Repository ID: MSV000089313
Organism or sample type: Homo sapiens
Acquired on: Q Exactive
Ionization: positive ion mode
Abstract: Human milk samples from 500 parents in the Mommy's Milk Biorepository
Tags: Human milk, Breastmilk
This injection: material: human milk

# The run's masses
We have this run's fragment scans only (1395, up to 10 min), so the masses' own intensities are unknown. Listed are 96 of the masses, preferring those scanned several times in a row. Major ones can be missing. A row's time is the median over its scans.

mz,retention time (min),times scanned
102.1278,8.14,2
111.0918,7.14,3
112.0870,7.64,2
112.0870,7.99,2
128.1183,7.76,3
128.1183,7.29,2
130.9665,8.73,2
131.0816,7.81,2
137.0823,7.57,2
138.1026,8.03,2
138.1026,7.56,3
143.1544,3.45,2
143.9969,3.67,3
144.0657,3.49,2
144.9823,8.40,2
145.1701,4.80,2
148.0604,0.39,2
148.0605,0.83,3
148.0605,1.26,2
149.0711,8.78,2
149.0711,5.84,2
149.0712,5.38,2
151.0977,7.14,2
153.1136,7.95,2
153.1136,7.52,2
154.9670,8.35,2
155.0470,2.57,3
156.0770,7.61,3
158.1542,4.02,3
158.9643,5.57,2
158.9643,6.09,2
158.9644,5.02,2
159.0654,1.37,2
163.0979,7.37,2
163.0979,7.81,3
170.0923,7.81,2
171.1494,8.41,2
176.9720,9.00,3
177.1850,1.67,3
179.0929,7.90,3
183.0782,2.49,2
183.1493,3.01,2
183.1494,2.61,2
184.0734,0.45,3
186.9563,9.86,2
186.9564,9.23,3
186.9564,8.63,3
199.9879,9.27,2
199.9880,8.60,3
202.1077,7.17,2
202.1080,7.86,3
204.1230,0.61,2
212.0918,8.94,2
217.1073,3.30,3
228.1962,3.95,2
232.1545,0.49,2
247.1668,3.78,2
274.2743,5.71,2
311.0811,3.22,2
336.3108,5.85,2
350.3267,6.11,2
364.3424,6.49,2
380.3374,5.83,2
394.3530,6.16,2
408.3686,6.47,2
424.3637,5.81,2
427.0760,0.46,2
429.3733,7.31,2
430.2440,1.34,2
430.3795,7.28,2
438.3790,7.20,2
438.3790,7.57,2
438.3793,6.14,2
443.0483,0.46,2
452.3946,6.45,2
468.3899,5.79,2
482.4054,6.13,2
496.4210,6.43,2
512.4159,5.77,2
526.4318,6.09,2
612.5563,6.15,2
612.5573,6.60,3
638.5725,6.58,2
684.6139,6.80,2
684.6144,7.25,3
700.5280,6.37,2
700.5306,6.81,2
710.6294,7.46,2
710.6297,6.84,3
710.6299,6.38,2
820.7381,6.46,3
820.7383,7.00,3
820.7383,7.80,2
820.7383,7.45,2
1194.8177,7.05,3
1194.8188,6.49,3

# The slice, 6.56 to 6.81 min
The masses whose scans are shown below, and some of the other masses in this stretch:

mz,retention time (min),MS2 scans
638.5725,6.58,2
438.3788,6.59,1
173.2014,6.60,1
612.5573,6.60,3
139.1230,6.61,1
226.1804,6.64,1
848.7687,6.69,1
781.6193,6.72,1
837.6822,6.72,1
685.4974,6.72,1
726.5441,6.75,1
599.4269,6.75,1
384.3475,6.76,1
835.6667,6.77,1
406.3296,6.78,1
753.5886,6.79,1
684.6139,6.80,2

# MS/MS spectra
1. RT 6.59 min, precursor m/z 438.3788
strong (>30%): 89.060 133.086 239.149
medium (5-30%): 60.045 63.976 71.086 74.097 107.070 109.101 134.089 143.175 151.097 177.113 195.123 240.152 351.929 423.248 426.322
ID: Ion C23H52NO6+, likely [M+NH4]+ of C23H48O6; structure open. (p = 0.88). Class: Organooxygen compounds.
Annotated peaks:
- 71.086: C5H11+
- 107.070: C4H11O3+
- 109.101: C8H13+
- 151.097: C6H15O4+
- 195.123: C8H19O5+
- 239.149: C10H23O6+
Chance of each structure for C23H48O6 [M+NH4]+:
- 2-[2-[2-[2-(2-tridecoxyethoxy)ethoxy]ethoxy]ethoxy]ethanol, CCCCCCCCCCCCCOCCOCCOCCOCCOCCO 0.13
- CCCCCCCCCCCC(C)OCCOCCOCCOCCOCCO (in silico) 0.08
- CCCCCCCC(CCCCC)OCCOCCOCCOCCOCCO 0.03
- other 0.76

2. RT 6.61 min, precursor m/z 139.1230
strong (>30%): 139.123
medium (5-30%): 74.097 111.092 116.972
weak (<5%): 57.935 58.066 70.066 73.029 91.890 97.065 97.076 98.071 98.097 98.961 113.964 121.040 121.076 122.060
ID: Best ion formula, uncertain: C8H15N2+. (p = 0.88).
Annotated peaks:
- 58.066: C3H8N+
- 70.066: C4H8N+
- 74.097: C4H12N+
- 97.076: C5H9N2+
- 98.097: C6H12N+
- 111.092: C6H11N2+
- 139.123: precursor

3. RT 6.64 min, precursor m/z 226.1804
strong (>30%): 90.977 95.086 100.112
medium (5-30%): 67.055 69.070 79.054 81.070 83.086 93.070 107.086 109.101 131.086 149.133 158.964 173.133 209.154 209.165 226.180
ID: Best ion formula, uncertain: C13H24NO2+. (p = 0.56).
Annotated peaks:
- 67.055: C5H7+
- 69.070: C5H9+
- 79.054: C6H7+
- 81.070: C6H9+
- 83.086: C6H11+
- 93.070: C7H9+
- 95.086: C7H11+
- 100.112: C6H14N+
- 107.086: C8H11+
- 109.101: C8H13+
- 131.086: C10H11+
- 149.133: C11H17+
- 173.133: C13H17+
- 209.154: C13H21O2+
- 226.180: precursor

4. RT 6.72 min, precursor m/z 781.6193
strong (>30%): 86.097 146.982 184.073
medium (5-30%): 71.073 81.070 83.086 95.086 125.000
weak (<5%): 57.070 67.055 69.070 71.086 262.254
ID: Fragments with one fitting formula: 95.086 C7H11+, 86.097 C5H12N+, 83.086 C6H11+, 81.070 C6H9+.

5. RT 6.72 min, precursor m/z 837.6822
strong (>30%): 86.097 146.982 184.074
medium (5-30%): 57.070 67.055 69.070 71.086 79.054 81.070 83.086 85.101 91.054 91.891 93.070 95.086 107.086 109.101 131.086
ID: Fragments with one fitting formula: 131.086 C10H11+, 109.101 C8H13+, 107.086 C8H11+, 95.086 C7H11+, 93.070 C7H9+, 91.054 C7H7+, 86.097 C5H12N+, 85.101 C6H13+, 83.086 C6H11+, 81.070 C6H9+, 79.054 C6H7+, 71.086 C5H11+, 69.070 C5H9+, 67.055 C5H7+, 57.070 C4H9+.

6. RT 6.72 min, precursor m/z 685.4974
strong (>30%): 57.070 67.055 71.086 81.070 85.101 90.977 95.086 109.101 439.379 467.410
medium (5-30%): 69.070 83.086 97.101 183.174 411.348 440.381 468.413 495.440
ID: Fragments with one fitting formula: 109.101 C8H13+, 97.101 C7H13+, 95.086 C7H11+, 85.101 C6H13+, 83.086 C6H11+, 81.070 C6H9+, 71.086 C5H11+, 69.070 C5H9+, 67.055 C5H7+, 57.070 C4H9+. Tentative formulas, best first: C35H70N2NaO9+, score 0.22.

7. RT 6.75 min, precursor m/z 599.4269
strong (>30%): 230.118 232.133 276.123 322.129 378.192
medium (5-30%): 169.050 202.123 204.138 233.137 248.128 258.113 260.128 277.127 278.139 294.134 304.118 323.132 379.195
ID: Fragments with one fitting formula: 169.050 C8H9O4+.

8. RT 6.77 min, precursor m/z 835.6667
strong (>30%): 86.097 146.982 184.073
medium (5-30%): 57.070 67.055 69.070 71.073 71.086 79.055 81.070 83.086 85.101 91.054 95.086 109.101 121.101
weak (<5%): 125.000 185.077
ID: Best ion formula, uncertain: C47H93N2NaO6P+. (p = 0.65).
Annotated peaks:
- 57.070: C4H9+
- 67.055: C5H7+
- 69.070: C5H9+
- 71.086: C5H11+
- 79.055: C6H7+
- 81.070: C6H9+
- 83.086: C6H11+
- 85.101: C6H13+
- 86.097: C5H12N+
- 91.054: C7H7+
- 95.086: C7H11+
- 109.101: C8H13+
- 121.101: C9H13+
- 146.982: C2H5NaO4P+

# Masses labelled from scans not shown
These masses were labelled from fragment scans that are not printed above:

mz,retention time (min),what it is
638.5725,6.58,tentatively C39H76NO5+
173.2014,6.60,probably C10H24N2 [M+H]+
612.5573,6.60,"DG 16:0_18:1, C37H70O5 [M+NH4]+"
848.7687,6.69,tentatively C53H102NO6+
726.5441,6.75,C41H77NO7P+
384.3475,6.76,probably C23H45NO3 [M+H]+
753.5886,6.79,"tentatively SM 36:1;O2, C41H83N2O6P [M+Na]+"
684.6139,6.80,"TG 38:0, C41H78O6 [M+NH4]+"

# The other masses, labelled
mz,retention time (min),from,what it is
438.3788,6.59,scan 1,probably C23H48O6 [M+NH4]+
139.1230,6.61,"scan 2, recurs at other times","tentatively C8H15N2+ (perhaps background, or a peak's tail)"
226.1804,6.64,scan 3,tentatively C13H24NO2+
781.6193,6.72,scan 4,not assigned
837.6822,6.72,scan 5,not assigned
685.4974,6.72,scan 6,not assigned
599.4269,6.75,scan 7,not assigned
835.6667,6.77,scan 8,tentatively C47H93N2NaO6P+
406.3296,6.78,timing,probably [M+Na]+ of the molecule that gives 384.3475 (C23H45NO3)

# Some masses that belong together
- At 6.76 min, 2 masses probably come from one molecule, C23H45NO3: 384.3475 [M+H]+ and 406.3296 [M+Na]+.